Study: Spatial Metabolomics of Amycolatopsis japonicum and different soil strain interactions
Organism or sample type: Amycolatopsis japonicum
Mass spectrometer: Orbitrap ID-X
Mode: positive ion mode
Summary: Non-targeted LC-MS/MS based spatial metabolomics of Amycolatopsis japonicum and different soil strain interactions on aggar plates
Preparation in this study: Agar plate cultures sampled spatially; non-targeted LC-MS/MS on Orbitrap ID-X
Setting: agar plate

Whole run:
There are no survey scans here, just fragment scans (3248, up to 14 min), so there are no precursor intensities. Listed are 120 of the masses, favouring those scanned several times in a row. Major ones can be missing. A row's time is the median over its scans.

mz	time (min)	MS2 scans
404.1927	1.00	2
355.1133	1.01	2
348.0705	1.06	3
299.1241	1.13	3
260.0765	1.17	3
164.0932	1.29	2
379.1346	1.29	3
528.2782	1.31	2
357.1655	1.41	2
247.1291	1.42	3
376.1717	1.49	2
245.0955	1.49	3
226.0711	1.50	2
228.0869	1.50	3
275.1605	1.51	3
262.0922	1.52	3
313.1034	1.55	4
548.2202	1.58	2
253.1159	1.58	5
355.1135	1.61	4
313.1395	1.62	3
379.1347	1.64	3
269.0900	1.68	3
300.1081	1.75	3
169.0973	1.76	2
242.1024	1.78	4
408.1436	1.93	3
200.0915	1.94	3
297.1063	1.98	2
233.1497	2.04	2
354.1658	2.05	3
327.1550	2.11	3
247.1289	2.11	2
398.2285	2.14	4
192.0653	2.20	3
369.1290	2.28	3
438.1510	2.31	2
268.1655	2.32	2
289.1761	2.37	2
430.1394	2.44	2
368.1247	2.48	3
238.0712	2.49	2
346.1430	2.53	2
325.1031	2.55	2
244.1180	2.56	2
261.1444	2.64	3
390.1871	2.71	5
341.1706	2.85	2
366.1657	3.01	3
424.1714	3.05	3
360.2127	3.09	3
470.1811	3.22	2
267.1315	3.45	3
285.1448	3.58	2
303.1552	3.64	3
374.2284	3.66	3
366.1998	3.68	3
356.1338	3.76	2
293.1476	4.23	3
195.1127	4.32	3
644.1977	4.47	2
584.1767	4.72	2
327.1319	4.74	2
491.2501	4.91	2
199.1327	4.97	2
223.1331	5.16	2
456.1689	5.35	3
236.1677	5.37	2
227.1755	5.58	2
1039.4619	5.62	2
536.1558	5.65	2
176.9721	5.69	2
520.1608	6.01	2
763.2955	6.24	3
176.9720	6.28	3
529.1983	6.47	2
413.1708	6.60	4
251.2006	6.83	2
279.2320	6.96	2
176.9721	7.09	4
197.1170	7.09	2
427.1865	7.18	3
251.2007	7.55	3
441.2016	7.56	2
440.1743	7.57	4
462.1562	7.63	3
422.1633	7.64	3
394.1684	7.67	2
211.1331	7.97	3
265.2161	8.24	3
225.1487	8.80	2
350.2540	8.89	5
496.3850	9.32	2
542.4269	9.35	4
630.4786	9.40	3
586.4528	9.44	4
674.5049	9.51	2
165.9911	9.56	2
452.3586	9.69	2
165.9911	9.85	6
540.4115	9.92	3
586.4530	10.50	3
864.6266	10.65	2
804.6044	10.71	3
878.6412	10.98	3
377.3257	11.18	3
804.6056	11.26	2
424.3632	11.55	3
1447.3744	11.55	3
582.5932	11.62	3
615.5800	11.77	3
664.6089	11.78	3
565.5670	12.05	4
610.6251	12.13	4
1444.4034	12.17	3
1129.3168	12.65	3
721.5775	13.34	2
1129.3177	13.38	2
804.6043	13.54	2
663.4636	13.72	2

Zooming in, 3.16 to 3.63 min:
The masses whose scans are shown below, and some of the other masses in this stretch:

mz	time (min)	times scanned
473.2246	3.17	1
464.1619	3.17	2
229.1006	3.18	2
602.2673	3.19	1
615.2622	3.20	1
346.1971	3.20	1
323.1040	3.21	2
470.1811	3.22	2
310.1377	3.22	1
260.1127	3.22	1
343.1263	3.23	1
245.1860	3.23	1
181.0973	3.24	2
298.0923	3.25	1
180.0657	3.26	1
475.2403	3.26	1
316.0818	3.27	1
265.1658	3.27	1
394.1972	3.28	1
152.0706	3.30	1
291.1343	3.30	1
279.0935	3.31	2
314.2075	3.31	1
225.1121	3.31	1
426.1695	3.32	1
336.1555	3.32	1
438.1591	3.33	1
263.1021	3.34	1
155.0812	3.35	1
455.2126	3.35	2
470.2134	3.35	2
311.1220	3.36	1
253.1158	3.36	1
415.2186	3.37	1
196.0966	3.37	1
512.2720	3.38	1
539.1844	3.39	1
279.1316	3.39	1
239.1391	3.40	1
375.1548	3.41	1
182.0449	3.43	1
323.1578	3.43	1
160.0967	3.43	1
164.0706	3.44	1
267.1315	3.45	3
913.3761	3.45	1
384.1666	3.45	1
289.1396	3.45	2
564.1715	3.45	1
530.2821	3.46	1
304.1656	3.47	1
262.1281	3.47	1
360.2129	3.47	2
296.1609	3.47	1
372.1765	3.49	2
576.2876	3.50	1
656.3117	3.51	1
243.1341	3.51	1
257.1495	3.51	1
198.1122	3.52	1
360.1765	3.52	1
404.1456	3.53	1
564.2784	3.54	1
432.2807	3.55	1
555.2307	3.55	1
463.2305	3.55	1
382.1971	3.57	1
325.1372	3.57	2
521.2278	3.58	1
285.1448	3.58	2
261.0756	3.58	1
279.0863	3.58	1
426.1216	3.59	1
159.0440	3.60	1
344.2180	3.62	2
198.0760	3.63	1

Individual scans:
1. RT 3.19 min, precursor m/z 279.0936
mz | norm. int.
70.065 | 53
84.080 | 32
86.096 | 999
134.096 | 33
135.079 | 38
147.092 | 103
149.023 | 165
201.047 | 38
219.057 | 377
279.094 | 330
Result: Fragments with one fitting formula: 147.092 C9H11N2+, 86.096 C5H12N+, 70.065 C4H8N+. Possible markers: 86.096 (leucine or isoleucine immonium).

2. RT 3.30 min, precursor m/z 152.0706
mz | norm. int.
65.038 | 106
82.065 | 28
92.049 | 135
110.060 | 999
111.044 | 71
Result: Acetaminophen, C8H9NO2, [M+H]+, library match (level 2). SMILES CC(=O)Nc1ccc(O)cc1 Ambiguous: 3-Acetamidophenol (CC(=O)Nc1cccc(O)c1) fits too.
Assigned peaks:
111.044 C6H7O2+ (loss of C2H3N)
110.060 C6H8NO+ (loss of C2H2O)
92.049 C6H6N+ (loss of C2H4O2)
82.065 C5H8N+ (loss of C3H2O2)
65.038 C5H5+ (loss of C3H5NO2)

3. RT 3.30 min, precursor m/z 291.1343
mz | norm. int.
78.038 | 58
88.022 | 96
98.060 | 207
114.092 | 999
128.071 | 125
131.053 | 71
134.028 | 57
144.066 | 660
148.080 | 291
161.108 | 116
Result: Tentative composition C15H19N2O4+.
Assigned peaks:
128.071 C6H10NO2+
114.092 C6H12NO+
98.060 C5H8NO+

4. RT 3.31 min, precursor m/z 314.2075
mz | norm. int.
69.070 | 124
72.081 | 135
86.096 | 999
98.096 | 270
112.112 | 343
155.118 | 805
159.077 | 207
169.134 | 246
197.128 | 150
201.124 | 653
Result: Ion formula C15H28N3O4+; adduct and structure open. This ion alone may not settle the call.
Assigned peaks:
201.124 C9H17N2O3+
197.128 C10H17N2O2+
169.134 C9H17N2O+
159.077 C6H11N2O3+
155.118 C8H15N2O+
112.112 C7H14N+
98.096 C6H12N+
86.096 C5H12N+
72.081 C4H10N+
69.070 C5H9+

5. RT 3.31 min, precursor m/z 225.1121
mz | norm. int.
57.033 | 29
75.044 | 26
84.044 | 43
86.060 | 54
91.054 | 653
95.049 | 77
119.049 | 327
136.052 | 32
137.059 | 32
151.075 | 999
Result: Likely formula C12H16O4 ([M+H]+, ion C12H17O4+).
Ranked candidates for C12H16O4 [M+H]+:
2-(4-hydroxy-3-methoxyphenyl)ethyl propanoate, CCC(=O)OCCc1ccc(O)c(OC)c1: 0.24
other: 0.76
Assigned peaks:
151.075 C9H11O2+ (loss of C3H6O2)
119.049 C8H7O+
95.049 C6H7O+
91.054 C7H7+

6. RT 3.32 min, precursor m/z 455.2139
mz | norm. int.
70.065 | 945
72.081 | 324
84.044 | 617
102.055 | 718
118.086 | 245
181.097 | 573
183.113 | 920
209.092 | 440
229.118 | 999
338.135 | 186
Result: Likely formula C20H30N4O8 ([M+H]+, ion C20H31N4O8+).
Ranked candidates for C20H32N4O9 [M+H-H2O]+:
CC(C)C(NC(=O)C(CCC(=O)O)NC(=O)C1CCCN1C(=O)C(N)CCC(=O)O)C(=O)O (in silico): 0.10
other: 0.90
Assigned peaks:
338.135 C15H20N3O6+
229.118 C10H17N2O4+
209.092 C10H13N2O3+
183.113 C9H15N2O2+
181.097 C9H13N2O2+
118.086 C5H12NO2+
102.055 C4H8NO2+
84.044 C4H6NO+
72.081 C4H10N+
70.065 C4H8N+

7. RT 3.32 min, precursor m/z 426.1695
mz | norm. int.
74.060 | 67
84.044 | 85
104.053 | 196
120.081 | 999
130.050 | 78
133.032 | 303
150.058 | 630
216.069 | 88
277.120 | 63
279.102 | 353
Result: Likely formula C19H27N3O6S ([M+H]+, ion C19H28N3O6S+).
Ranked candidates for C19H27N3O6S [M+H]+:
CSCCC(NC(=O)CCC(NC(=O)C(N)Cc1ccccc1)C(=O)O)C(=O)O (in silico): 0.22
Phe-Glu-Met, CSCCC(NC(=O)C(CCC(=O)O)NC(=O)C(N)Cc1ccccc1)C(=O)O: 0.04
other: 0.74
Assigned peaks:
279.102 C18H15O3+
216.069 C9H14NO3S+
150.058 C5H12NO2S+
133.032 C5H9O2S+
130.050 C5H8NO3+
120.081 C8H10N+
104.053 C4H10NS+
84.044 C4H6NO+
74.060 C3H8NO+

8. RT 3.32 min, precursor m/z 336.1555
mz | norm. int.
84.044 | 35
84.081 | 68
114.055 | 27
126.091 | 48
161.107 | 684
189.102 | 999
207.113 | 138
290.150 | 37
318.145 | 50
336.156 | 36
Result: Ion formula C16H22N3O5+; adduct and structure open.
Assigned peaks:
336.156 C16H22N3O5+ precursor
318.145 C16H20N3O4+ (loss of H2O)
207.113 C11H15N2O2+
189.102 C11H13N2O+
161.107 C10H13N2+
126.091 C7H12NO+
84.081 C5H10N+

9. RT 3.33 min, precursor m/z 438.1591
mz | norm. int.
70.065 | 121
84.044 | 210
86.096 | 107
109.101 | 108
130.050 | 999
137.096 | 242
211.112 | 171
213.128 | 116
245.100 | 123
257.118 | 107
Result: Likely formula C21H27NO7S ([M+H]+, ion C21H28NO7S+). Likely class: Carboxylic acids and derivatives.
Assigned peaks:
245.100 C15H17OS+
213.128 C15H17O+
211.112 C15H15O+
137.096 C9H13O+
130.050 C5H8NO3+
109.101 C8H13+
86.096 C5H12N+
84.044 C4H6NO+
70.065 C4H8N+

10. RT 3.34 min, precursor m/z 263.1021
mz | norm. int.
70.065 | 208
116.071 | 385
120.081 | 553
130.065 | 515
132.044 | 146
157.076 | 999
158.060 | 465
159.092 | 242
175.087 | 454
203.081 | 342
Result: Likely formula C13H14N2O4 ([M+H]+, ion C13H15N2O4+).
Ranked candidates for C13H14N2O4 [M+H]+:
CC(=O)N1C(C(=O)O)CC2(O)c3ccccc3NC12: 0.33
2-acetamido-3-(2-oxo-1,3-dihydroindol-3-yl)propanoic acid, CC(=O)NC(CC1C(=O)Nc2ccccc21)C(=O)O: 0.03
CC(=O)N1c2ccccc2C2(O)CC(C(=O)O)NC12 (in silico): 0.03
other: 0.61
Assigned peaks:
203.081 C11H11N2O2+ (loss of C2H4O2)
175.087 C10H11N2O+ (loss of C3H4O3)
159.092 C10H11N2+
158.060 C10H8NO+
157.076 C10H9N2+
132.044 C8H6NO+
130.065 C9H8N+
120.081 C8H10N+
116.071 C5H10NO2+
70.065 C4H8N+

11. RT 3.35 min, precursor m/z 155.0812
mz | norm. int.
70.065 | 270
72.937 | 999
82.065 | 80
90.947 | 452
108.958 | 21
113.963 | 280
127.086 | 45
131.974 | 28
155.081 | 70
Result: Tentative composition C7H11N2O2+. Some main peaks are unassigned, so the spectrum may be mixed.

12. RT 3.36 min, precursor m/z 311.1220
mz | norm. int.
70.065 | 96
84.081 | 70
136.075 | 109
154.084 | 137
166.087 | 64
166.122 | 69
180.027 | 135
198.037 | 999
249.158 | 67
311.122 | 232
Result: Likely formula C12H20N2O6 ([M+Na]+, ion C12H20N2NaO6+). This ion alone may not settle the call.
Assigned peaks:
311.122 C12H20N2NaO6+ precursor
198.037 C6H9NNaO5+
180.027 C6H7NNaO4+
166.122 C10H16NO+
166.087 C9H12NO2+
154.084 C6H13NNaO2+
136.075 C8H10NO+
84.081 C5H10N+
70.065 C4H8N+

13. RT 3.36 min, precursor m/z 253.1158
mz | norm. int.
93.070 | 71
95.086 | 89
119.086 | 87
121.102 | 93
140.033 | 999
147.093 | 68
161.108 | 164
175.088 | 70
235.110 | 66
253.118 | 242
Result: Ion formula C10H18N2NaO4+; adduct and structure open. This ion alone may not settle the call.

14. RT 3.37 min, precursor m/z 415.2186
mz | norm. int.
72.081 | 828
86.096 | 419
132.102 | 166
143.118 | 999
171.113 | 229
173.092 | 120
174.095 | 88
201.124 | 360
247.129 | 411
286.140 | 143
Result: Tentative composition C18H31N4O7+.
Assigned peaks:
286.140 C12H20N3O5+
247.129 C10H19N2O5+
201.124 C9H17N2O3+
173.092 C7H13N2O3+
171.113 C8H15N2O2+
143.118 C7H15N2O+
132.102 C6H14NO2+
86.096 C5H12N+
72.081 C4H10N+

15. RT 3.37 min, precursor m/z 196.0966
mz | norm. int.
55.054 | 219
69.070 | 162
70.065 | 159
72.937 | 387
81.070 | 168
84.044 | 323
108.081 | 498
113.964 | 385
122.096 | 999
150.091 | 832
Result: Ion formula C10H14NO3+; adduct and structure open.
Assigned peaks:
150.091 C9H12NO+ (loss of CH2O2)
122.096 C8H12N+ (loss of C2H2O3)
108.081 C7H10N+ (loss of C3H4O3)
84.044 C4H6NO+
81.070 C6H9+
70.065 C4H8N+
69.070 C5H9+
55.054 C4H7+

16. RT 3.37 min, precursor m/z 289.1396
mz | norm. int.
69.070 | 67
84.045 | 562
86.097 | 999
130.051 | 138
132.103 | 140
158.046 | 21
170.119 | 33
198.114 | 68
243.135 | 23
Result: Likely formula C12H20N2O6 ([M+H]+, ion C12H21N2O6+).
Assigned peaks:
132.103 C6H14NO2+
130.051 C5H8NO3+
86.097 C5H12N+
84.045 C4H6NO+
69.070 C5H9+

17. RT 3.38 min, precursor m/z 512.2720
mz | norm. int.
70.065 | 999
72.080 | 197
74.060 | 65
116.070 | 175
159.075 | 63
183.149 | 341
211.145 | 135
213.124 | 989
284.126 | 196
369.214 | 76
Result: Ion formula C23H38N5O8+; adduct and structure open. This ion alone may not settle the call.
Assigned peaks:
369.214 C17H29N4O5+
284.126 C14H20O6+•
213.124 C10H17N2O3+
211.145 C11H19N2O2+
183.149 C10H19N2O+
116.070 C5H10NO2+
74.060 C3H8NO+
72.080 C4H10N+
70.065 C4H8N+

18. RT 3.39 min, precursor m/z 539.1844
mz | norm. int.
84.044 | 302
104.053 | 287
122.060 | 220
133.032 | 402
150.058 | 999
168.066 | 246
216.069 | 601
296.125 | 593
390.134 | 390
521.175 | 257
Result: Likely formula C20H34N4O9S2 ([M+H]+, ion C20H35N4O9S2+).
Ranked candidates for C20H34N4O9S2 [M+H]+:
CSCCC(NC(=O)CCC(N)C(=O)NC(CCC(=O)NC(CCSC)C(=O)O)C(=O)O)C(=O)O (in silico): 0.20
other: 0.80
Assigned peaks:
296.125 C14H22N3S2+
216.069 C9H14NO3S+
168.066 C8H10NO3+
150.058 C5H12NO2S+
133.032 C5H9O2S+
122.060 C7H8NO+
104.053 C4H10NS+
84.044 C4H6NO+

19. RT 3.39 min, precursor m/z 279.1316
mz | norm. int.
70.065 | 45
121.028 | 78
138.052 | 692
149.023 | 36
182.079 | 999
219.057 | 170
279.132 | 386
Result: Likely formula C12H20N2O4 ([M+Na]+, ion C12H20N2NaO4+). Likely class: Carboxylic acids and derivatives.
Ranked candidates for C12H20N2O4 [M+Na]+:
CC(=O)NC(C(=O)N1CCCC1C(=O)O)C(C)C: 0.26
other: 0.74
Assigned peaks:
279.132 C12H20N2NaO4+ precursor
182.079 C7H13NNaO3+ (loss of C5H7NO)
138.052 C5H9NNaO2+
121.028 C7H5O2+
70.065 C4H8N+

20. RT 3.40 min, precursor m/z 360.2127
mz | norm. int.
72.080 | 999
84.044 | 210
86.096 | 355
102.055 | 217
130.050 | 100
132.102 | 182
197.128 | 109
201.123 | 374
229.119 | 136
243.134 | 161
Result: Tentatively Glu-Val-Leu, CC(C)CC(NC(=O)C(NC(=O)C(N)CCC(=O)O)C(C)C)C(=O)O or a related isomer (C16H29N3O6, [M+H]+). Likely class: Polypeptides.
Assigned peaks:
243.134 C11H19N2O4+
229.119 C10H17N2O4+
201.123 C9H17N2O3+
197.128 C10H17N2O2+
132.102 C6H14NO2+
130.050 C5H8NO3+
102.055 C4H8NO2+
86.096 C5H12N+
84.044 C4H6NO+
72.080 C4H10N+

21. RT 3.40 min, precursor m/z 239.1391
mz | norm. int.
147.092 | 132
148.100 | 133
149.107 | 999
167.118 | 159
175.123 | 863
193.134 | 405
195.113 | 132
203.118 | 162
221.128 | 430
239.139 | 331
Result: Likely formula C12H18N2O3 ([M+H]+, ion C12H19N2O3+).
Assigned peaks:
239.139 C12H19N2O3+ precursor
221.128 C12H17N2O2+ (loss of H2O)
203.118 C12H15N2O+ (loss of 2 H2O)
195.113 C10H15N2O2+ (loss of C2H4O)
193.134 C11H17N2O+ (loss of CH2O2)
175.123 C11H15N2+ (loss of CH2O2 + H2O)
167.118 C9H15N2O+ (loss of C3H4O2)
149.107 C9H13N2+ (loss of C3H6O3)
148.100 C9H12N2+•
147.092 C9H11N2+ (loss of C3H8O3)

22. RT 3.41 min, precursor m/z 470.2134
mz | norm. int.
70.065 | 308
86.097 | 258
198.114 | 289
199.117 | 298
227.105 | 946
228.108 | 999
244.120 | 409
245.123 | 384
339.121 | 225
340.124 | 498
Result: Fragments with one fitting formula: 86.097 C5H12N+, 70.065 C4H8N+. Possible markers: 86.097 (leucine or isoleucine immonium), 70.065 (proline immonium).

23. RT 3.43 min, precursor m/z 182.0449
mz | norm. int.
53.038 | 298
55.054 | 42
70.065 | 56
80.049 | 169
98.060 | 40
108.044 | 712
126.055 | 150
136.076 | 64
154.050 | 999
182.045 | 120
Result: Ion formula C8H8NO4+; adduct and structure open. Likely class: Pyridines and derivatives.
Assigned peaks:
182.045 C8H8NO4+ precursor
154.050 C7H8NO3+ (loss of CO)
126.055 C6H8NO2+ (loss of C2O2)
108.044 C6H6NO+ (loss of C2H2O3)
80.049 C5H6N+
53.038 C4H5+

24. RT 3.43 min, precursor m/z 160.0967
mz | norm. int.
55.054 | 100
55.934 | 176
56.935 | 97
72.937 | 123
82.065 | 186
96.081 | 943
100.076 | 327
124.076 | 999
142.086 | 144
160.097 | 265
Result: Likely formula C7H13NO3 ([M+H]+, ion C7H14NO3+).
Ranked candidates for C7H13NO3 [M+H]+:
7-amino-3-oxoheptanoic acid, NCCCCC(=O)CC(=O)O: 0.06
O=C(O)CC(O)C1CCCN1 (in silico): 0.06
other: 0.88
Assigned peaks:
160.097 C7H14NO3+ precursor
142.086 C7H12NO2+ (loss of H2O)
124.076 C7H10NO+ (loss of 2 H2O)
100.076 C5H10NO+ (loss of C2H4O2)
96.081 C6H10N+ (loss of CH2O2 + H2O)
82.065 C5H8N+ (loss of C2H6O3)
55.054 C4H7+

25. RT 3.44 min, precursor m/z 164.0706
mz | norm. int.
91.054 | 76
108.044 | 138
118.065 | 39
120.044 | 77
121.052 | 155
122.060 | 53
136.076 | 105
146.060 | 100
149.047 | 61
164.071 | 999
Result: Ion formula C9H10NO2+; adduct and structure open.
Assigned peaks:
164.071 C9H10NO2+ precursor
149.047 C8H7NO2+•
146.060 C9H8NO+ (loss of H2O)
136.076 C8H10NO+ (loss of CO)
122.060 C7H8NO+ (loss of C2H2O)
121.052 C7H7NO+•
120.044 C7H6NO+ (loss of C2H4O)
118.065 C8H8N+ (loss of CH2O2)
108.044 C6H6NO+ (loss of C3H4O)
91.054 C7H7+ (loss of C2H3NO2)

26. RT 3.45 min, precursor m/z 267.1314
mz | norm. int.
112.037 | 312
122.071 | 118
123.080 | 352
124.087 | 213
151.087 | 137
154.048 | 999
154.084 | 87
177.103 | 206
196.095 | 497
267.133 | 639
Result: Fragments with one fitting formula: 122.071 C6H8N3+.

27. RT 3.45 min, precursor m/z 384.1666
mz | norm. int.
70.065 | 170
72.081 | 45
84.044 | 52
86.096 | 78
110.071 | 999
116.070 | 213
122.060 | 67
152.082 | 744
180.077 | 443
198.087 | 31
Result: Likely formula C19H21N5O4 ([M+H]+, ion C19H22N5O4+).
Ranked candidates for C19H21N5O4 [M+H]+:
CC(=O)NC(Cc1cnc[nH]1)C(=O)NC(Cc1c[nH]c2ccccc12)C(=O)O (in silico): 0.21
other: 0.79
Assigned peaks:
180.077 C8H10N3O2+
152.082 C7H10N3O+
122.060 C7H8NO+
116.070 C5H10NO2+
110.071 C5H8N3+
86.096 C5H12N+
84.044 C4H6NO+
72.081 C4H10N+
70.065 C4H8N+

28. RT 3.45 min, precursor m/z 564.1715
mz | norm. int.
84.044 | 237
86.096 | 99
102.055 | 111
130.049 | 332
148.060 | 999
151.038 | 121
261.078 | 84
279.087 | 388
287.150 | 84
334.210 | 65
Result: Tentative composition C26H30NO13+.
Assigned peaks:
151.038 C8H7O3+
148.060 C5H10NO4+
130.049 C5H8NO3+
102.055 C4H8NO2+
86.096 C5H12N+
84.044 C4H6NO+

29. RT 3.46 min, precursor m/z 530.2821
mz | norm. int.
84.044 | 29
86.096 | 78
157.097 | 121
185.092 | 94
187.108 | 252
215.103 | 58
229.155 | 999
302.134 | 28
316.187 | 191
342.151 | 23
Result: Likely formula C23H39N5O9 ([M+H]+, ion C23H40N5O9+). Likely class: Polypeptides.
Assigned peaks:
316.187 C14H26N3O5+
229.155 C11H21N2O3+
215.103 C9H15N2O4+
187.108 C8H15N2O3+
185.092 C8H13N2O3+
157.097 C7H13N2O2+
86.096 C5H12N+

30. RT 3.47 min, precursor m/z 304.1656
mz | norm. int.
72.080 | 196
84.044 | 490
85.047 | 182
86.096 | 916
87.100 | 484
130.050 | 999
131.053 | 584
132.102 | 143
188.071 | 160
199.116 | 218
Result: Likely Val-trp, CC(C)C(N)C(=O)NC(Cc1c[nH]c2ccccc12)C(=O)O or a close isomer (C16H21N3O3, [M+H]+). This scan alone may not settle the call.
Ranked candidates for C16H21N3O3 [M+H]+:
Val-trp, CC(C)C(N)C(=O)NC(Cc1c[nH]c2ccccc12)C(=O)O: 0.24
2-(2-aminopentanoylamino)-3-(1H-indol-3-yl)propanoic acid, CCCC(N)C(=O)NC(Cc1c[nH]c2ccccc12)C(=O)O: 0.05
other: 0.71
Assigned peaks:
188.071 C11H10NO2+
132.102 C6H14NO2+
130.050 C5H8NO3+
86.096 C5H12N+
84.044 C4H6NO+
72.080 C4H10N+

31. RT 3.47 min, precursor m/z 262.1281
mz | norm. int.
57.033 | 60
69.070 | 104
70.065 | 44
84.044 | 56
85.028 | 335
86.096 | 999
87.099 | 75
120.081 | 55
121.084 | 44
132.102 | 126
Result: Likely formula C11H19NO6 ([M+H]+, ion C11H20NO6+).
Ranked candidates for C11H19NO6 [M+H]+:
CC(C)CC(NC(=O)CCC(O)C(=O)O)C(=O)O (in silico): 0.15
other: 0.85
Assigned peaks:
132.102 C6H14NO2+
120.081 C8H10N+
86.096 C5H12N+
85.028 C4H5O2+
84.044 C4H6NO+
70.065 C4H8N+
69.070 C5H9+
57.033 C3H5O+

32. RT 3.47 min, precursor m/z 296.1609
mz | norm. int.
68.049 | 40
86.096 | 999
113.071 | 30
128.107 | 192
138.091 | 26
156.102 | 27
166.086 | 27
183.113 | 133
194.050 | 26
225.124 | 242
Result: Tentative composition C14H22N3O4+.
Assigned peaks:
225.124 C11H17N2O3+ (loss of C3H5NO)
183.113 C9H15N2O2+
128.107 C7H14NO+
86.096 C5H12N+

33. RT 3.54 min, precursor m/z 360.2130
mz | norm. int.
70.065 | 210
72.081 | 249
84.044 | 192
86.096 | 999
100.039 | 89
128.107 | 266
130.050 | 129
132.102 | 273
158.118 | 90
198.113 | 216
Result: Tentatively Glu-Val-Ile, CCC(C)C(NC(=O)C(NC(=O)C(N)CCC(=O)O)C(C)C)C(=O)O or a related isomer (C16H29N3O6, [M+H]+).
Assigned peaks:
198.113 C10H16NO3+
158.118 C8H16NO2+
132.102 C6H14NO2+
130.050 C5H8NO3+
128.107 C7H14NO+
100.039 C4H6NO2+
86.096 C5H12N+
84.044 C4H6NO+
72.081 C4H10N+
70.065 C4H8N+

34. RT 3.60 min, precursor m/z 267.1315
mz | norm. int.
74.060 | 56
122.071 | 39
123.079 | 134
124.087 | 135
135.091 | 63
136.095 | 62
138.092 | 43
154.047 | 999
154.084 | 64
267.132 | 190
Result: Likely formula C11H20N2O4 ([M+Na]+, ion C11H20N2NaO4+). Likely class: Carboxylic acids and derivatives. This ion alone may not settle the call.
Assigned peaks:
267.132 C11H20N2NaO4+ precursor
154.084 C6H13NNaO2+
154.047 C5H9NNaO3+
138.092 C8H12NO+
135.091 C8H11N2+
74.060 C3H8NO+

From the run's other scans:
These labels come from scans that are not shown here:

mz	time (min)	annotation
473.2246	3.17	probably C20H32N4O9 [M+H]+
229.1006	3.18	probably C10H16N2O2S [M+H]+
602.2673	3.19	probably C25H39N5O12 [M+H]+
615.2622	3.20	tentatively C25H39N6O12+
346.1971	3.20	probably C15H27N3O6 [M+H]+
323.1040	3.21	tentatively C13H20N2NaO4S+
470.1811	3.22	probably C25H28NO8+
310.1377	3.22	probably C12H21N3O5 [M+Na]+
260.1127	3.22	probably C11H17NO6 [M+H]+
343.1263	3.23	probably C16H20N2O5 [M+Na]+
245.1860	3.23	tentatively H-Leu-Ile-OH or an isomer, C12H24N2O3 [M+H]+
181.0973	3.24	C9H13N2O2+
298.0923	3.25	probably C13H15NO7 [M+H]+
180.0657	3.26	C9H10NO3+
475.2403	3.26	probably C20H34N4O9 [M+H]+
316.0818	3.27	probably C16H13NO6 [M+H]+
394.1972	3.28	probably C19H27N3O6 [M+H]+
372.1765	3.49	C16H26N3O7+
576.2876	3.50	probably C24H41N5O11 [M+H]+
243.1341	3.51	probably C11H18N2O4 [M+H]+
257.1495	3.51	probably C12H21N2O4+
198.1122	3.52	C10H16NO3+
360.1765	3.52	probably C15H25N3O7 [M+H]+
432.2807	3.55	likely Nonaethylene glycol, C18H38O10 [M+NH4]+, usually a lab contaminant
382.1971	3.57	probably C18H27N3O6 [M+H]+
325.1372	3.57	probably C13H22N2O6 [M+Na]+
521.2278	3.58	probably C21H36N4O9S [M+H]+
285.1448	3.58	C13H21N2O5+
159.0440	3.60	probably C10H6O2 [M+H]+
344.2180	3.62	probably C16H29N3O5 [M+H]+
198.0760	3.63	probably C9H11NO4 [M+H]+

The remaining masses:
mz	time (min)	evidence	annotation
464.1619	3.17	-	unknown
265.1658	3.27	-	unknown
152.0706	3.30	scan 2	putatively Acetaminophen or an isomer, C8H9NO2 [M+H]+
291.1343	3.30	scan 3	tentatively C15H19N2O4+
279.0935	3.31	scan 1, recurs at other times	unknown (perhaps background, or a peak's tail)
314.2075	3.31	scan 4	probably C15H28N3O4+
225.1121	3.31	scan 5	probably C12H16O4 [M+H]+
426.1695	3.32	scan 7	probably C19H27N3O6S [M+H]+
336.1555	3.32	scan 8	C16H22N3O5+
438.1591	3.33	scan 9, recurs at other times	probably C21H27NO7S [M+H]+ (perhaps background, or a peak's tail)
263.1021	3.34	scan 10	probably C13H14N2O4 [M+H]+
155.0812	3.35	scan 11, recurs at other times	tentatively C7H11N2O2+ (the spectrum may be mixed) (perhaps background, or a peak's tail)
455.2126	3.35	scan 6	probably C20H30N4O8 [M+H]+
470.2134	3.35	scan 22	unknown
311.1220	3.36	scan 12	probably C12H20N2O6 [M+Na]+
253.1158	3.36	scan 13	probably C10H18N2NaO4+
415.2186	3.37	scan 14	tentatively C18H31N4O7+
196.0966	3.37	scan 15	C10H14NO3+
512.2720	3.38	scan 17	probably C23H38N5O8+
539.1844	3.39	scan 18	probably C20H34N4O9S2 [M+H]+
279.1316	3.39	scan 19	probably C12H20N2O4 [M+Na]+
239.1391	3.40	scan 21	probably C12H18N2O3 [M+H]+
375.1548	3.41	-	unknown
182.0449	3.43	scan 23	C8H8NO4+
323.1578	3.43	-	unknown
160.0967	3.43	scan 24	probably C7H13NO3 [M+H]+
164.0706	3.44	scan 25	C9H10NO2+
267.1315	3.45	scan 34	probably C11H20N2O4 [M+Na]+
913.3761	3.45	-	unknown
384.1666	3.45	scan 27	probably C19H21N5O4 [M+H]+
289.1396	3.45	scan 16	probably C12H20N2O6 [M+H]+
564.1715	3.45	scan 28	tentatively C26H30NO13+
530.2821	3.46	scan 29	probably C23H39N5O9 [M+H]+
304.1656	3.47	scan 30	likely Val-trp or an isomer, C16H21N3O3 [M+H]+
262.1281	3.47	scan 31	probably C11H19NO6 [M+H]+
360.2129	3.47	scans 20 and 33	tentatively Glu-Val-Leu or an isomer, C16H29N3O6 [M+H]+
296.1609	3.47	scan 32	tentatively C14H22N3O4+
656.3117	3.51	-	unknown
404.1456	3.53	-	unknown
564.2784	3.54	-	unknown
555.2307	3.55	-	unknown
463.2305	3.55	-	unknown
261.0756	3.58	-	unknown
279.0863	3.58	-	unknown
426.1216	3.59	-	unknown